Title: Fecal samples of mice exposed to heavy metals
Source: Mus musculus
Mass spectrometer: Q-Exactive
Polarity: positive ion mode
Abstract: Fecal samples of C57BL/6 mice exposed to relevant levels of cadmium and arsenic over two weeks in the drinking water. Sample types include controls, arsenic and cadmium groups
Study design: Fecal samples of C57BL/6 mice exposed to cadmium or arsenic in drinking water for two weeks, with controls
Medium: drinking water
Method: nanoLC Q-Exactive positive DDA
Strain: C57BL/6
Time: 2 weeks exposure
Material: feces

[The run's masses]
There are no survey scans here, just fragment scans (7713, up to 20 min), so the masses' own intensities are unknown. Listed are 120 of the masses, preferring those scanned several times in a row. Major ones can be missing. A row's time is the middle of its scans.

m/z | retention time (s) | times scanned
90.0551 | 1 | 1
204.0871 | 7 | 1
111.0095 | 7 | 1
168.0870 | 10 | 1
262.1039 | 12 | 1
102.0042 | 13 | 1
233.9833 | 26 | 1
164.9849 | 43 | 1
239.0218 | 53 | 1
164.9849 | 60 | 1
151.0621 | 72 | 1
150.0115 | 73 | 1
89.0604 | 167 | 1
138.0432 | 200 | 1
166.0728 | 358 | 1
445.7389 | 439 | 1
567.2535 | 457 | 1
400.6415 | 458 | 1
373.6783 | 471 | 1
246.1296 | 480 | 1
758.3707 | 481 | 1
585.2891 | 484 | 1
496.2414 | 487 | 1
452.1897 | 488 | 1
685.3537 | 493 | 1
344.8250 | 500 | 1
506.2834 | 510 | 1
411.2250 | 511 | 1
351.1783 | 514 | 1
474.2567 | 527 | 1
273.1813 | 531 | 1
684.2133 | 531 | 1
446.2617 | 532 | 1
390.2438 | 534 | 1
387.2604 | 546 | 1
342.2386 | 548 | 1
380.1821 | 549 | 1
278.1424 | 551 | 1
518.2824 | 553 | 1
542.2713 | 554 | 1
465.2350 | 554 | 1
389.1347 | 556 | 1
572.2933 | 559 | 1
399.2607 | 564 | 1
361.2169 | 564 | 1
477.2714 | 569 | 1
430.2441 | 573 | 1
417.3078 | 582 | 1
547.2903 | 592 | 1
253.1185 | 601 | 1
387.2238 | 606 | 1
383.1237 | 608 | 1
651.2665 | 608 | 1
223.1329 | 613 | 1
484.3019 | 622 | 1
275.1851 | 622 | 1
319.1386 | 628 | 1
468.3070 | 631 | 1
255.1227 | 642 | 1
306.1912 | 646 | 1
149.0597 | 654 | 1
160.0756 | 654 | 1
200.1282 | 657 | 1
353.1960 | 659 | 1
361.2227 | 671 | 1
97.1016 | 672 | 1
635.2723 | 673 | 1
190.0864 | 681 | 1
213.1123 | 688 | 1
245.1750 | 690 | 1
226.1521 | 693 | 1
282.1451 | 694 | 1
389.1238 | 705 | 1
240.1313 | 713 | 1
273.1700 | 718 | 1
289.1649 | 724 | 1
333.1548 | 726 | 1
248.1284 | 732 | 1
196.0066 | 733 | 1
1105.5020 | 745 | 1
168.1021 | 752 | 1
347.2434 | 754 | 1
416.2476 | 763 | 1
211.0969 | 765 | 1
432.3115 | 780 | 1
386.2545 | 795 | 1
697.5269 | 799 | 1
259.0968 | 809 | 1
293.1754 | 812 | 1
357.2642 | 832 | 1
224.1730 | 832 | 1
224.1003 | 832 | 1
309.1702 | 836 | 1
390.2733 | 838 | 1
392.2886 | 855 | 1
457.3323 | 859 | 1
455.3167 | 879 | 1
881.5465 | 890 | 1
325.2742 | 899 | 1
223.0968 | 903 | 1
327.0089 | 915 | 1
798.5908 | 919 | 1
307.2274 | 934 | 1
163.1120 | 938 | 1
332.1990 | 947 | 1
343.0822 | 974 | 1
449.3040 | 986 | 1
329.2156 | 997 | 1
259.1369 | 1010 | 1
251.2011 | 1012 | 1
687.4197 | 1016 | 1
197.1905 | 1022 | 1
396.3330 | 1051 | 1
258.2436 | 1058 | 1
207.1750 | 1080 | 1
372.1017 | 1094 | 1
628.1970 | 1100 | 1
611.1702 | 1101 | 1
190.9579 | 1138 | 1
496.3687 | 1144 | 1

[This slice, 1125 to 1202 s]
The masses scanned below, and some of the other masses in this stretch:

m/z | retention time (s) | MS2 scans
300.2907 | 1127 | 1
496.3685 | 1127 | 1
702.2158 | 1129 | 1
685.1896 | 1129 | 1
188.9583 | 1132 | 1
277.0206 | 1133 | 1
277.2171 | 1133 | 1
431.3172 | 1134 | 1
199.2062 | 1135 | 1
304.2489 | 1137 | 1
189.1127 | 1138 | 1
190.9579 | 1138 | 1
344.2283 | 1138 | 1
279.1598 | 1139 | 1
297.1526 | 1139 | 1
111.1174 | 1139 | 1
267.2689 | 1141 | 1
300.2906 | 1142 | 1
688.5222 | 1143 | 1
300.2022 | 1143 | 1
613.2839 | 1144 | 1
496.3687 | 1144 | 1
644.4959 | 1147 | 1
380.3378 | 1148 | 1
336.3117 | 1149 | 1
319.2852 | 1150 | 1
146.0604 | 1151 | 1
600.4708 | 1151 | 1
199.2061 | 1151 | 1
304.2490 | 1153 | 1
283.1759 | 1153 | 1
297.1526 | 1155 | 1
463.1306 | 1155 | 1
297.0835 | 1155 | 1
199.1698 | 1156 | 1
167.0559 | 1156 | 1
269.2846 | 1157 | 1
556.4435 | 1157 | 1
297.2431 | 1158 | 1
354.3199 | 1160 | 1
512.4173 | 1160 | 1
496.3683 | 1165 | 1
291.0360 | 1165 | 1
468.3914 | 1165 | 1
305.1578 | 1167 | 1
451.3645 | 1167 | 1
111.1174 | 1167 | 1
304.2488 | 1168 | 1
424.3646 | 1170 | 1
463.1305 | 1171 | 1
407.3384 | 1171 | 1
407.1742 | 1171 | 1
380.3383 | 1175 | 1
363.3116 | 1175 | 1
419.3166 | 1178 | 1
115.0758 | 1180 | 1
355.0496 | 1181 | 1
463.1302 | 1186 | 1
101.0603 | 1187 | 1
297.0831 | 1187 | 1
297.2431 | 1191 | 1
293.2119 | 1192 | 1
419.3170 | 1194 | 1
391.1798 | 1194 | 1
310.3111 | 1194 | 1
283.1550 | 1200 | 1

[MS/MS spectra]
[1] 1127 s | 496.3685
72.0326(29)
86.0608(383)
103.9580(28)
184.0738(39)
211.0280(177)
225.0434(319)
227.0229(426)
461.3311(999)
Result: Losses from the precursor: H2O + NH3 to 461.3311. Small ions: 86.0608 C4H8NO+.

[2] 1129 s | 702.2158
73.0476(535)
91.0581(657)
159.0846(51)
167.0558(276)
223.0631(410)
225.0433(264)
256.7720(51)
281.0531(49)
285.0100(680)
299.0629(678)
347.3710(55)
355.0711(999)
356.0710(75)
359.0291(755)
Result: Likely siloxane background ion. (p = 0.95)

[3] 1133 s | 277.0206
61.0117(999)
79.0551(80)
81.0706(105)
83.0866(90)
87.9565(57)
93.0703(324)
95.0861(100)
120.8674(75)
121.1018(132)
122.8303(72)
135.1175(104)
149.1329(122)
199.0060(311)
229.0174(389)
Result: Losses from the precursor: CH4S to 229.0174. Formula candidates: C10H13O5S2+ 0.84; C13H10ClN2OS+ 0.16. Top candidate: [M+H]+ of C10H12O5S2. If C10H13O5S2+: assigned product ions: 229.0174 C9H9O5S+, 199.0060 C8H7O4S+, 121.1018 C9H13+, 95.0861 C7H11+, 93.0703 C7H9+, 83.0866 C6H11+, 81.0706 C6H9+, 79.0551 C6H7+, 61.0117 C2H5S+.

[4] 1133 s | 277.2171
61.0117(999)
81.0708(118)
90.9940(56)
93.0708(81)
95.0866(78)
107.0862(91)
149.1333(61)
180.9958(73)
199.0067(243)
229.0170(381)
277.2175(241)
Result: C18H29O2+; most likely C18H28O2 as [M+H]+. No structure assigned. Much of the strong signal is not assigned to this ion.

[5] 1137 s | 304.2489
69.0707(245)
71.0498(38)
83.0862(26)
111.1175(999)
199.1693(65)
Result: Composition C16H34NO4+; not identified further. (p = 1.00). Class: Carboxylic acids and derivatives.
Fragment ions: 69.0707: C5H9+; 111.1175: C8H15+ (loss of C8H19NO4); 199.1693: C12H23O2+ (loss of C4H11NO2)

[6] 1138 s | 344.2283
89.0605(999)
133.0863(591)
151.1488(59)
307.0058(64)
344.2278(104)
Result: C14H30O8, seen as [M+NH4]+; assigned to heptaethylene glycol, OCCOCCOCCOCCOCCOCCOCCO. (p = 0.97).
Fragment ions: 89.0605: C4H9O2+; 133.0863: C6H13O3+; 151.1488: C11H19+; 344.2278: precursor
Ranked candidates for C14H30O8 [M+NH4]+: heptaethylene glycol, OCCOCCOCCOCCOCCOCCOCCO, p=0.97; none of these, p=0.03

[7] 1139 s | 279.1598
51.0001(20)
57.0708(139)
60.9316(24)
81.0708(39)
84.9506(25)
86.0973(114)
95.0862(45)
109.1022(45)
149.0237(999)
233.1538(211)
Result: Formula only (level 4): C16H22O4, [M+H]+.
Fragment ions: 57.0708: C4H9+; 95.0862: C7H11+ (loss of C9H12O4); 109.1022: C8H13+ (loss of C8H10O4); 149.0237: C8H5O3+ (loss of C8H18O); 233.1538: C15H21O2+ (loss of CH2O2)

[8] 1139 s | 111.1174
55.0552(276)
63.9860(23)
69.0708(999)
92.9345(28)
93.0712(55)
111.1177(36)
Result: Composition C8H15+; not identified further. Possibly formed in the source. (p = 1.00).
Fragment ions: 55.0552: C4H7+ (loss of C4H8); 69.0708: C5H9+ (loss of C3H6); 111.1177: precursor

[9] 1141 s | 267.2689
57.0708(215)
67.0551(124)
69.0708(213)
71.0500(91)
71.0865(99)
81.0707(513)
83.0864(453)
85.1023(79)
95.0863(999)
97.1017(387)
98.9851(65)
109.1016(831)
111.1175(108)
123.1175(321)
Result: Tentatively the lipid FOH 18:2 (C18H34O, [M+H]+). (p = 0.53).
Fragment ions: 57.0708: C4H9+; 67.0551: C5H7+; 69.0708: C5H9+ (loss of C13H26O); 71.0500: C4H7O+ (loss of C14H28); 71.0865: C5H11+ (loss of C13H24O); 81.0707: C6H9+ (loss of C12H26O); 83.0864: C6H11+ (loss of C12H24O); 85.1023: C6H13+ (loss of C12H22O); 95.0863: C7H11+ (loss of C11H24O); 97.1017: C7H13+ (loss of C11H22O); 109.1016: C8H13+ (loss of C10H22O); 111.1175: C8H15+ (loss of C10H20O); 123.1175: C9H15+ (loss of C9H20O)

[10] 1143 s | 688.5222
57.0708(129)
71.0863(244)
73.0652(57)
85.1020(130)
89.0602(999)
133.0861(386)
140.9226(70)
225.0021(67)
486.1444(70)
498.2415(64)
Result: Tentatively CCCCCCCCCCCCOCCOCCOCCOCCOCCOCCOCCOCCOCCOCCOCCO or a related isomer (C34H70O12, [M+NH4]+). (p = 0.56). Class: Organooxygen compounds.
Fragment ions: 57.0708: C4H9+; 71.0863: C5H11+; 73.0652: C4H9O+; 85.1020: C6H13+; 89.0602: C4H9O2+; 133.0861: C6H13O3+

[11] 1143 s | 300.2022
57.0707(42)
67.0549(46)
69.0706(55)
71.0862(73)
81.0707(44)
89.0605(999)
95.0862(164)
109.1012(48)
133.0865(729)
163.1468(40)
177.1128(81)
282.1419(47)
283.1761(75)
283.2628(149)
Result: [M+NH4]+ of C12H26O7, probably Hexaethylene glycol, OCCOCCOCCOCCOCCOCCO. (p = 0.90). Class: Organooxygen compounds.
Fragment ions: 57.0707: C4H9+; 67.0549: C5H7+; 69.0706: C5H9+; 71.0862: C5H11+; 81.0707: C6H9+; 89.0605: C4H9O2+; 95.0862: C7H11+; 109.1012: C8H13+; 133.0865: C6H13O3+; 283.1761: C12H27O7+ (loss of NH3)
Ranked candidates for C12H26O7 [M+NH4]+: Hexaethylene glycol, OCCOCCOCCOCCOCCOCCO, p=0.90; none of these, p=0.10

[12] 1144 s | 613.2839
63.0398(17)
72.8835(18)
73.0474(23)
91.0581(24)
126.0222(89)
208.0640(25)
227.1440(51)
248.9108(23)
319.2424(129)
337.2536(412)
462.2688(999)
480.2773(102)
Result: Tentatively 3-Sulfocholyltaurine, CC(CCC(=O)NCCS(=O)(=O)O)C1CCC2C3C(O)CC4CC(OS(=O)(=O)O)CCC4(C)C3CC(O)C12C or a related isomer (C26H45NO10S2, [M+NH4]+). (p = 0.52). Class: Steroids and steroid derivatives.
Fragment ions: 126.0222: C2H8NO3S+; 227.1440: C16H19O+
Ranked candidates for C26H45NO10S2 [M+NH4]+: 3-Sulfocholyltaurine, CC(CCC(=O)NCCS(=O)(=O)O)C1CCC2C3C(O)CC4CC(OS(=O)(=O)O)CCC4(C)C3CC(O)C12C, p=0.28; CC(CCC(=O)NCCS(=O)(=O)O)C1CCC2C3C(OS(=O)(=O)O)CC4CC(O)CCC4(C)C3CC(O)C12C, p=0.14; CC(CCC(=O)NCCS(=O)(=O)O)C1CCC2C3C(O)CC4CC(O)CCC4(C)C3CC(OS(=O)(=O)O)C12C (in silico), p=0.03; none of these, p=0.55

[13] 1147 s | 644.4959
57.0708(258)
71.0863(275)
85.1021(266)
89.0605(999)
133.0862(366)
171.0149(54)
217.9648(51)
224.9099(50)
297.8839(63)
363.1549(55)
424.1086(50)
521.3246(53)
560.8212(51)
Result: Tentatively CCCCCCCCCCCCOCCOCCOCCOCCOCCOCCOCCOCCOCCOCCO or a related isomer (C32H66O11, [M+NH4]+). (p = 0.51). Class: Organooxygen compounds.
Fragment ions: 57.0708: C4H9+; 71.0863: C5H11+; 85.1021: C6H13+; 89.0605: C4H9O2+; 133.0862: C6H13O3+

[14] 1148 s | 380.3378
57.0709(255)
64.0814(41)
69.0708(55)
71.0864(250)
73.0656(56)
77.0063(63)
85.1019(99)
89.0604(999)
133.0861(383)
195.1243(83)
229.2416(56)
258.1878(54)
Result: [M+NH4]+ of C20H42O5; probably 3,6,9,12-Tetraoxatetracosan-1-ol, CCCCCCCCCCCCOCCOCCOCCOCCO or a near isomer. (p = 0.80). Class: Organooxygen compounds.
Fragment ions: 57.0709: C4H9+; 69.0708: C5H9+; 71.0864: C5H11+; 73.0656: C4H9O+; 85.1019: C6H13+; 195.1243: C8H19O5+ (loss of C12H27N)

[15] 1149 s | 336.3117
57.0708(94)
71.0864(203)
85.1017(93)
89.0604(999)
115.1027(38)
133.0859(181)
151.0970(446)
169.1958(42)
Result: [M+NH4]+ of C18H38O4; probably Triethylene Glycol Monododecyl Ether, CCCCCCCCCCCCOCCOCCOCCO or a near isomer. (p = 0.78). Class: Organooxygen compounds.
Fragment ions: 57.0708: C4H9+; 71.0864: C5H11+; 85.1017: C6H13+; 151.0970: C6H15O4+ (loss of C12H27N); 169.1958: C12H25+

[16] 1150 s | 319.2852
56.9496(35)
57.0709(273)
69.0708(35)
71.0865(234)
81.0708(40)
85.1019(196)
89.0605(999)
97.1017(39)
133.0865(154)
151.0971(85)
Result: Comes out with scan 15, and together they fit one molecule, C18H38O4, as [M+NH4]+ there and [M+H]+ here. [M+H]+, C18H38O4, CCCCCCCCCCCCOCCOCCOCCO, Triethylene Glycol Monododecyl Ether [level 2] Branching and double-bond position are not determined by this spectrum.
Fragment ions: 57.0709: C4H9+; 71.0865: C5H11+; 85.1019: C6H13+; 97.1017: C7H13+; 151.0971: C6H15O4+ (loss of C12H24)

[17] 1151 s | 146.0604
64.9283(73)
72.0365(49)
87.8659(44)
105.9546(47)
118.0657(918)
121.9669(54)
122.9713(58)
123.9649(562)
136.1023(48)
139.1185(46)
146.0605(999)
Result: Composition C9H8NO+; not identified further. (p = 0.94). Class: Indoles and derivatives. A better scan would help confirm this.
Fragment ions: 118.0657: C8H8N+ (loss of CO); 146.0605: precursor

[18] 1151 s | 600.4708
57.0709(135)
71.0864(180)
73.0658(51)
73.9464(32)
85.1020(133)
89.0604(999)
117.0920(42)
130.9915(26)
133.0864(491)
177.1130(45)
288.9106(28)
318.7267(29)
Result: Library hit: Polidocanol; C30H62O10; [M+NH4]+; CCCCCCCCCCCCOCCOCCOCCOCCOCCOCCOCCOCCOCCO. Branching and double-bond position are not determined by this spectrum. (Organic oxygen compounds / Organooxygen compounds).
Fragment ions: 57.0709: C4H9+; 71.0864: C5H11+; 73.0658: C4H9O+; 85.1020: C6H13+; 89.0604: C4H9O2+; 117.0920: C6H13O2+; 133.0864: C6H13O3+; 177.1130: C8H17O4+

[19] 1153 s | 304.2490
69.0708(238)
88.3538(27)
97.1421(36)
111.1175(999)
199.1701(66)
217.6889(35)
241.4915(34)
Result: [M+NH4]+ of C16H30O4, probably 2,2,4-Trimethyl-1,3-pentadienol diisobutyrate, CC(C)C(=O)OCC(C)(C)C(OC(=O)C(C)C)C(C)C. (p = 0.88). Class: Carboxylic acids and derivatives.
Fragment ions: 69.0708: C5H9+; 111.1175: C8H15+ (loss of C8H19NO4); 199.1701: C12H23O2+ (loss of C4H11NO2)
Ranked candidates for C16H30O4 [M+NH4]+: 2,2,4-Trimethyl-1,3-pentadienol diisobutyrate, CC(C)C(=O)OCC(C)(C)C(OC(=O)C(C)C)C(C)C, p=0.88; (3-butanoyloxy-2,2,4-trimethylpentyl) butanoate, CCCC(=O)OCC(C)(C)C(OC(=O)CCC)C(C)C, p=0.04; none of these, p=0.08

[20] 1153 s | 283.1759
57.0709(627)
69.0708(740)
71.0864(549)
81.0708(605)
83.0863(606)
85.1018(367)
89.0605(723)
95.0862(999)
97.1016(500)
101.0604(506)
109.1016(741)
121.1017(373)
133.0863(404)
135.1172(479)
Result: C12H27O7+; most likely C12H26O7 as [M+H]+. No structure assigned. (p = 0.76).
Fragment ions: 57.0709: C4H9+; 69.0708: C5H9+; 71.0864: C5H11+; 81.0708: C6H9+; 83.0863: C6H11+; 85.1018: C6H13+ (loss of C6H14O7); 89.0605: C4H9O2+ (loss of C8H18O5); 95.0862: C7H11+; 97.1016: C7H13+; 101.0604: C5H9O2+; 109.1016: C8H13+; 121.1017: C9H13+; 133.0863: C6H13O3+ (loss of C6H14O4); 135.1172: C10H15+
Ranked candidates for C12H26O7 [M+H]+: Hexaethylene glycol, OCCOCCOCCOCCOCCOCCO, p=0.29; none of these, p=0.71

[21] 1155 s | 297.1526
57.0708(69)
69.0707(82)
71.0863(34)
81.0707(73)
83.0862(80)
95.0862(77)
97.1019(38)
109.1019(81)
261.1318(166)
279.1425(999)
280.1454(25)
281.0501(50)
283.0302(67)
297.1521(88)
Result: Level 4: C16H24O3S | [M+H]+.
Fragment ions: 57.0708: C4H9+; 69.0707: C5H9+; 81.0707: C6H9+; 83.0862: C6H11+; 95.0862: C7H11+; 109.1019: C8H13+ (loss of C8H12O3S); 261.1318: C16H21OS+ (loss of 2 H2O); 279.1425: C16H23O2S+ (loss of H2O); 297.1521: precursor

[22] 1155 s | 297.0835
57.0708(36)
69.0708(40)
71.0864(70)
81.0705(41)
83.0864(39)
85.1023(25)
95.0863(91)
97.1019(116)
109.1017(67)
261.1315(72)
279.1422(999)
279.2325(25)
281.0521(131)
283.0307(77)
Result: Likely metal adduct ion. A better scan would help confirm this. (p = 0.78)

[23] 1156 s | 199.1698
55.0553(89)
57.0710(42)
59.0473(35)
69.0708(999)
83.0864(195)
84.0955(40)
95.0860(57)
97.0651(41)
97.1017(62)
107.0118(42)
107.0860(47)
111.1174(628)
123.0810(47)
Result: C12H23O2+; most likely C12H22O2 as [M+H]+. No structure assigned. (p = 0.87).
Fragment ions: 55.0553: C4H7+ (loss of C8H16O2); 57.0710: C4H9+ (loss of C8H14O2); 69.0708: C5H9+ (loss of C7H14O2); 83.0864: C6H11+ (loss of C6H12O2); 95.0860: C7H11+ (loss of C5H12O2); 97.0651: C6H9O+ (loss of C6H14O); 97.1017: C7H13+ (loss of C5H10O2); 107.0860: C8H11+; 111.1174: C8H15+ (loss of C4H8O2)

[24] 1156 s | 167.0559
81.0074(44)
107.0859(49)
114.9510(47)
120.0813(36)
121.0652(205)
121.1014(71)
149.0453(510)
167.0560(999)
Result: Likely siloxane background ion. (p = 0.95)

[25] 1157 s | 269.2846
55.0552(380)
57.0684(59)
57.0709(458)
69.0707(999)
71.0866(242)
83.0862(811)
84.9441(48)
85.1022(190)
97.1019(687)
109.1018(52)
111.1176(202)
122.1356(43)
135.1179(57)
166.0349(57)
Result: Tentatively the lipid FOH 18:1 (C18H36O, [M+H]+). (p = 0.56).
Fragment ions: 55.0552: C4H7+; 57.0709: C4H9+; 69.0707: C5H9+; 71.0866: C5H11+ (loss of C13H26O); 83.0862: C6H11+ (loss of C12H26O); 85.1022: C6H13+ (loss of C12H24O); 97.1019: C7H13+ (loss of C11H24O); 109.1018: C8H13+; 111.1176: C8H15+ (loss of C10H22O)

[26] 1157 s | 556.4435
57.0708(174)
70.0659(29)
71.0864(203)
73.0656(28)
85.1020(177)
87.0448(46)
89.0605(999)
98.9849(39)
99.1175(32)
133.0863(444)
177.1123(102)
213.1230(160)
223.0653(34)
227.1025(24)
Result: [M+NH4]+ of C28H58O9; probably Octaethylene glycol monododecyl ether, CCCCCCCCCCCCOCCOCCOCCOCCOCCOCCOCCOCCO or a near isomer. (p = 0.73). Class: Organooxygen compounds.
Fragment ions: 57.0708: C4H9+; 71.0864: C5H11+; 85.1020: C6H13+; 87.0448: C4H7O2+; 89.0605: C4H9O2+; 133.0863: C6H13O3+; 177.1123: C8H17O4+

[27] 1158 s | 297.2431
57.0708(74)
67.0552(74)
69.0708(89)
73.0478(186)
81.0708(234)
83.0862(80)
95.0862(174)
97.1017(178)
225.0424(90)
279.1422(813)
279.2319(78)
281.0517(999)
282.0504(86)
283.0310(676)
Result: Composition C18H33O3+; not identified further. A better scan would help confirm this. Much of the strong signal is not assigned to this ion.

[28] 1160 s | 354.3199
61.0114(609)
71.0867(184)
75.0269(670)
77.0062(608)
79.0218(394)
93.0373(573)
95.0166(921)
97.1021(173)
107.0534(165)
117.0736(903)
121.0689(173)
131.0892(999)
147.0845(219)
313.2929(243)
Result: Small ions: 97.1021 C7H13+.

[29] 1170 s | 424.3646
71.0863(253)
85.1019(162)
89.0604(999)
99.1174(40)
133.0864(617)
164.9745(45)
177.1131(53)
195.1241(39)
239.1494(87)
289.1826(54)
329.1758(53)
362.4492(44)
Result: [M+NH4]+ of C22H46O6; probably Laureth-5, CCCCCCCCCCCCOCCOCCOCCOCCOCCO or a near isomer. (p = 0.74). Class: Organooxygen compounds.
Fragment ions: 71.0863: C5H11+; 85.1019: C6H13+; 239.1494: C10H23O6+ (loss of C12H27N)
Ranked candidates for C22H46O6 [M+NH4]+: Laureth-5, CCCCCCCCCCCCOCCOCCOCCOCCOCCO, p=0.47; CCCCCCCCCCC(C)OCCOCCOCCOCCOCCO, p=0.17; CCCCCCCCCC(CC)OCCOCCOCCOCCOCCO, p=0.09; CCCCCCCC(CCCC)OCCOCCOCCOCCOCCO, p=0.04; none of these, p=0.23

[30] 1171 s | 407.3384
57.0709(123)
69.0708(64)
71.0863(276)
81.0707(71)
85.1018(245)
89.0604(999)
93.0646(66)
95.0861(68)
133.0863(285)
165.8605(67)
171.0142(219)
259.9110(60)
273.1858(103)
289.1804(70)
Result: Elutes with scan 29, and the two masses fit one molecule, C22H46O6, as [M+NH4]+ there and [M+H]+ here. Formula C22H46O6, ion [M+H]+. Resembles Laureth-5 (CCCCCCCCCCCCOCCOCCOCCOCCOCCO) but not peak for peak; possibly an isomer. Branching and double-bond position are not determined by this spectrum. Compound class: Organic oxygen compounds / Organooxygen compounds.
Fragment ions: 57.0709: C4H9+; 69.0708: C5H9+; 71.0863: C5H11+; 85.1018: C6H13+

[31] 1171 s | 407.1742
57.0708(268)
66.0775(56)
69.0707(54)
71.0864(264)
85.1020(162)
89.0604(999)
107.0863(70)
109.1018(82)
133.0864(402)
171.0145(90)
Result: Formula candidates: C18H31O8S+ 0.82. If C18H31O8S+: fragment formulas: 133.0864 C6H13O3+, 109.1018 C8H13+, 107.0863 C8H11+, 89.0604 C4H9O2+, 85.1020 C6H13+, 71.0864 C5H11+, 69.0707 C5H9+, 57.0708 C4H9+.

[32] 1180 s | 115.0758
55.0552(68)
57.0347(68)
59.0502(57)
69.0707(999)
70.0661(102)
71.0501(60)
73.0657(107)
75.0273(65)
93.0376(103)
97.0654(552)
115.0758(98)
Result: C6H11O2+ fits the precursor's mass; [M+H]+ of C6H10O2. Structure not assigned.
Fragment ions: 55.0552: C4H7+ (loss of C2H4O2); 57.0347: C3H5O+ (loss of C3H6O); 59.0502: C3H7O+ (loss of C3H4O); 69.0707: C5H9+ (loss of CH2O2); 71.0501: C4H7O+ (loss of C2H4O); 73.0657: C4H9O+ (loss of C2H2O); 97.0654: C6H9O+ (loss of H2O); 115.0758: precursor

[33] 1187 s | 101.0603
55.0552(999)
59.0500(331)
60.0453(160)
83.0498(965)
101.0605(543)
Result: C5H9O2+; most likely C5H8O2 as [M+H]+. No structure assigned. (p = 1.00). Class: Lactones.
Fragment ions: 55.0552: C4H7+ (loss of CH2O2); 59.0500: C3H7O+ (loss of C2H2O); 83.0498: C5H7O+ (loss of H2O); 101.0605: precursor
Ranked candidates for C5H8O2 [M+H]+: Gamma-Valerolactone, CC1CCC(=O)O1, p=0.27; 4-ethyloxetan-2-one, CCC1CC(=O)O1, p=0.04; 5-valerolactone, O=C1CCCCO1, p=0.04; pent-2-enoic acid, CCC=CC(=O)O, p=0.04; none of these, p=0.61

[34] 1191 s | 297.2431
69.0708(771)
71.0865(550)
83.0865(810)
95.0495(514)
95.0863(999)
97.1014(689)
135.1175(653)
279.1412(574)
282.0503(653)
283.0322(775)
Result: Composition C18H33O3+; not identified further. (p = 0.98).
Fragment ions: 69.0708: C5H9+; 71.0865: C5H11+; 83.0865: C6H11+; 95.0495: C6H7O+; 95.0863: C7H11+; 97.1014: C7H13+; 135.1175: C10H15+ (loss of C8H18O3)
Ranked candidates for C18H32O3 [M+H]+: octadeca-1,3,5-triene-1,1,2-triol, CCCCCCCCCCCCC=CC=CC(O)=C(O)O, p=0.05; octadeca-2,4-dieneperoxoic acid, CCCCCCCCCCCCCC=CC=CC(=O)OO, p=0.04; none of these, p=0.91

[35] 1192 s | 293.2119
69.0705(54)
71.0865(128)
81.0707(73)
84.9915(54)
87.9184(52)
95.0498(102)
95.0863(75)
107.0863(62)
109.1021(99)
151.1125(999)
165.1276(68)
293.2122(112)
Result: Composition C18H29O3+; not identified further. (p = 1.00).
Fragment ions: 69.0705: C5H9+; 71.0865: C5H11+; 81.0707: C6H9+; 84.9915: C3HO3+; 95.0498: C6H7O+ (loss of C12H22O2); 95.0863: C7H11+ (loss of C11H18O3); 107.0863: C8H11+ (loss of C10H18O3); 109.1021: C8H13+ (loss of C10H16O3); 151.1125: C10H15O+ (loss of C8H14O2); 165.1276: C11H17O+ (loss of C7H12O2); 293.2122: precursor

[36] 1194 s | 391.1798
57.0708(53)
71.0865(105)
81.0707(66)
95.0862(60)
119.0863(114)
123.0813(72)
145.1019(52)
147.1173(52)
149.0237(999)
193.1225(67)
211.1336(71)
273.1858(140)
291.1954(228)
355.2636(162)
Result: Small ions: 147.1173 C11H15+, 145.1019 C11H13+, 123.0813 C8H11O+, 119.0863 C9H11+, 95.0862 C7H11+, 81.0707 C6H9+, 71.0865 C5H11+, 57.0708 C4H9+.

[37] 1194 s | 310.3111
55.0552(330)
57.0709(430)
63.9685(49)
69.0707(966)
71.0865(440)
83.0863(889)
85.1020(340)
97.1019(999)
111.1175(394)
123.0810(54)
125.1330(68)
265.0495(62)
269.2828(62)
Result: Composition C20H40NO+; not identified further. (p = 1.00).
Fragment ions: 55.0552: C4H7+; 57.0709: C4H9+; 69.0707: C5H9+; 71.0865: C5H11+; 83.0863: C6H11+; 85.1020: C6H13+; 97.1019: C7H13+; 111.1175: C8H15+ (loss of C12H25NO); 123.0810: C8H11O+; 125.1330: C9H17+ (loss of C11H23NO)

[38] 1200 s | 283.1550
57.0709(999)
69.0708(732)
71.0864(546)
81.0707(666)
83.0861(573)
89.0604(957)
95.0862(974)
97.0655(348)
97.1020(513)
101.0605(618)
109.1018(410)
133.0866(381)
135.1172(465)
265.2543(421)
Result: C15H23O5+; most likely C15H22O5 as [M+H]+. No structure assigned. (p = 0.92).
Fragment ions: 57.0709: C4H9+; 69.0708: C5H9+; 71.0864: C5H11+; 81.0707: C6H9+; 83.0861: C6H11+; 89.0604: C4H9O2+ (loss of C11H14O3); 95.0862: C7H11+ (loss of C8H12O5); 97.0655: C6H9O+ (loss of C9H14O4); 97.1020: C7H13+ (loss of C8H10O5); 101.0605: C5H9O2+ (loss of C10H14O3); 109.1018: C8H13+ (loss of C7H10O5); 133.0866: C6H13O3+ (loss of C9H10O2); 135.1172: C10H15+ (loss of C5H8O5)

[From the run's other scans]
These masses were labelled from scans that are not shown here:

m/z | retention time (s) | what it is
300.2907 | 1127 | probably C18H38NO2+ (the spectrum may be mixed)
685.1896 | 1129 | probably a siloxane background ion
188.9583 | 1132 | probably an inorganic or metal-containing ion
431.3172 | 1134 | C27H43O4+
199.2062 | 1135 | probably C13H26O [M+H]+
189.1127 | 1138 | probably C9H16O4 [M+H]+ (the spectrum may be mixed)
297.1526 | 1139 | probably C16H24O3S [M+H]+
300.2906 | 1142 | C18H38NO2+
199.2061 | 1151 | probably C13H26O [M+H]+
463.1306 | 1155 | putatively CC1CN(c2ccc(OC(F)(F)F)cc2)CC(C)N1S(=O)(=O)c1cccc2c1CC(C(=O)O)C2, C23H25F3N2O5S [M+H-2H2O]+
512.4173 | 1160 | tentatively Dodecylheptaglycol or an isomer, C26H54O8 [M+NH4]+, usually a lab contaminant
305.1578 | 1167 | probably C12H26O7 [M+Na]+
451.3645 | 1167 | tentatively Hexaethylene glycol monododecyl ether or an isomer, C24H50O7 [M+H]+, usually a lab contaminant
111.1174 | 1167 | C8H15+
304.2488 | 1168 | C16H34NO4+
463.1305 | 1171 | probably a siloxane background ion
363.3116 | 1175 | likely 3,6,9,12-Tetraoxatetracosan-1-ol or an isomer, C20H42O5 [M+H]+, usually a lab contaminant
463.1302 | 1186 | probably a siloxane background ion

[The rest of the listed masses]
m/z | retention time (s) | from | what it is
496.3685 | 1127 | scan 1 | not assigned
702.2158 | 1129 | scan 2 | probably a siloxane background ion
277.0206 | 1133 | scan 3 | not assigned
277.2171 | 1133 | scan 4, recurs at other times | probably C18H28O2 [M+H]+ (the spectrum may be mixed) (perhaps background, or a peak's tail)
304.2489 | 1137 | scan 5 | C16H34NO4+
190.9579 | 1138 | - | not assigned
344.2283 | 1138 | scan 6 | heptaethylene glycol, C14H30O8 [M+NH4]+, usually a lab contaminant
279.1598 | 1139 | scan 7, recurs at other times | probably C16H22O4 [M+H]+ (perhaps background, or a peak's tail)
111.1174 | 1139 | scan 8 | C8H15+
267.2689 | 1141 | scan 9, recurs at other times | tentatively FOH 18:2, C18H34O [M+H]+ (perhaps background, or a peak's tail)
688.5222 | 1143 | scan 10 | tentatively CCCCCCCCCCCCOCCOCCOCCOCCOCCOCCOCCOCCOCCOCCOCCO or an isomer, C34H70O12 [M+NH4]+, usually a lab contaminant
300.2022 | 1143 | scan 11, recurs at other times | likely Hexaethylene glycol, C12H26O7 [M+NH4]+, usually a lab contaminant (perhaps background, or a peak's tail)
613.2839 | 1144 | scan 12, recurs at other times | tentatively 3-Sulfocholyltaurine or an isomer, C26H45NO10S2 [M+NH4]+ (perhaps background, or a peak's tail)
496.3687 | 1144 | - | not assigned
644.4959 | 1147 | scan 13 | tentatively CCCCCCCCCCCCOCCOCCOCCOCCOCCOCCOCCOCCOCCOCCO or an isomer, C32H66O11 [M+NH4]+, usually a lab contaminant
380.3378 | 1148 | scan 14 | likely 3,6,9,12-Tetraoxatetracosan-1-ol or an isomer, C20H42O5 [M+NH4]+, usually a lab contaminant
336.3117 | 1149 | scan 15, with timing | probably [M+NH4]+ of the molecule that gives 319.2852 (putatively Triethylene Glycol Monododecyl Ether or an isomer), usually a lab contaminant
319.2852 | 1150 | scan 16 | putatively Triethylene Glycol Monododecyl Ether or an isomer, C18H38O4 [M+H]+, usually a lab contaminant
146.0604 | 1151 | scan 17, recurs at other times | probably C9H8NO+ (perhaps background, or a peak's tail)
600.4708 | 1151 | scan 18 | putatively Polidocanol or an isomer, C30H62O10 [M+NH4]+, usually a lab contaminant
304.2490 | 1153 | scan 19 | likely 2,2,4-Trimethyl-1,3-pentadienol diisobutyrate, C16H30O4 [M+NH4]+, usually a lab contaminant
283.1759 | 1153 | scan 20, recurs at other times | probably C12H26O7 [M+H]+ (perhaps background, or a peak's tail)
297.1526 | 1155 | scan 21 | probably C16H24O3S [M+H]+
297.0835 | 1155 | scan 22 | probably a metal adduct ion
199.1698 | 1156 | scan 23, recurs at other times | probably C12H22O2 [M+H]+ (perhaps background, or a peak's tail)
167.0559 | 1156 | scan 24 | probably a siloxane background ion
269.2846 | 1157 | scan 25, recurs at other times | tentatively FOH 18:1, C18H36O [M+H]+ (perhaps background, or a peak's tail)
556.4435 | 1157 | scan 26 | likely Octaethylene glycol monododecyl ether or an isomer, C28H58O9 [M+NH4]+, usually a lab contaminant
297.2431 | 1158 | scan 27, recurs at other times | probably C18H33O3+ (the spectrum may be mixed) (perhaps background, or a peak's tail)
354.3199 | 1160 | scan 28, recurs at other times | not assigned (perhaps background, or a peak's tail)
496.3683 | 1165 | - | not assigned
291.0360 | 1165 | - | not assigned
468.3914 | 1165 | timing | probably [M+NH4]+ of the molecule that gives 451.3645 (tentatively Hexaethylene glycol monododecyl ether or an isomer), usually a lab contaminant
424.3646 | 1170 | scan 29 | likely Laureth-5 or an isomer, C22H46O6 [M+NH4]+, usually a lab contaminant
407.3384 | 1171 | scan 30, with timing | probably [M+H]+ of the molecule that gives 424.3646 (likely Laureth-5 or an isomer), usually a lab contaminant
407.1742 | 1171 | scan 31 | not assigned
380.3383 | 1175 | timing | probably [M+NH4]+ of the molecule that gives 363.3116 (likely 3,6,9,12-Tetraoxatetracosan-1-ol or an isomer), usually a lab contaminant
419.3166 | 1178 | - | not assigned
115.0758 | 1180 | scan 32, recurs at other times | probably C6H10O2 [M+H]+ (perhaps background, or a peak's tail)
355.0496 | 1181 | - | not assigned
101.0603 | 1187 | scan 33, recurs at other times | probably C5H8O2 [M+H]+ (perhaps background, or a peak's tail)
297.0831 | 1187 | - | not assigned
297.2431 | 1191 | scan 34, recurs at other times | C18H33O3+ (perhaps background, or a peak's tail)
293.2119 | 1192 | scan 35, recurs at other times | C18H29O3+ (perhaps background, or a peak's tail)
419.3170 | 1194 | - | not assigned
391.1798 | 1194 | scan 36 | not assigned
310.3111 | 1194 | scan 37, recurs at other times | C20H40NO+ (perhaps background, or a peak's tail)
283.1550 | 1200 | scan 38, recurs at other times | probably C15H22O5 [M+H]+ (perhaps background, or a peak's tail)

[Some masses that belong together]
- At 1150 s, 2 masses probably come from one molecule, putatively Triethylene Glycol Monododecyl Ether or an isomer (C18H38O4), usually a lab contaminant: 319.2852 [M+H]+ and 336.3117 [M+NH4]+.
- At 1167 s, 2 masses probably come from one molecule, tentatively Hexaethylene glycol monododecyl ether or an isomer (C24H50O7), usually a lab contaminant: 451.3645 [M+H]+ and 468.3914 [M+NH4]+.
- At 1170 s, 2 masses probably come from one molecule, likely Laureth-5 or an isomer (C22H46O6), usually a lab contaminant: 424.3646 [M+NH4]+ and 407.3384 [M+H]+.
- At 1175 s, 2 masses probably come from one molecule, likely 3,6,9,12-Tetraoxatetracosan-1-ol or an isomer (C20H42O5), usually a lab contaminant: 363.3116 [M+H]+ and 380.3383 [M+NH4]+.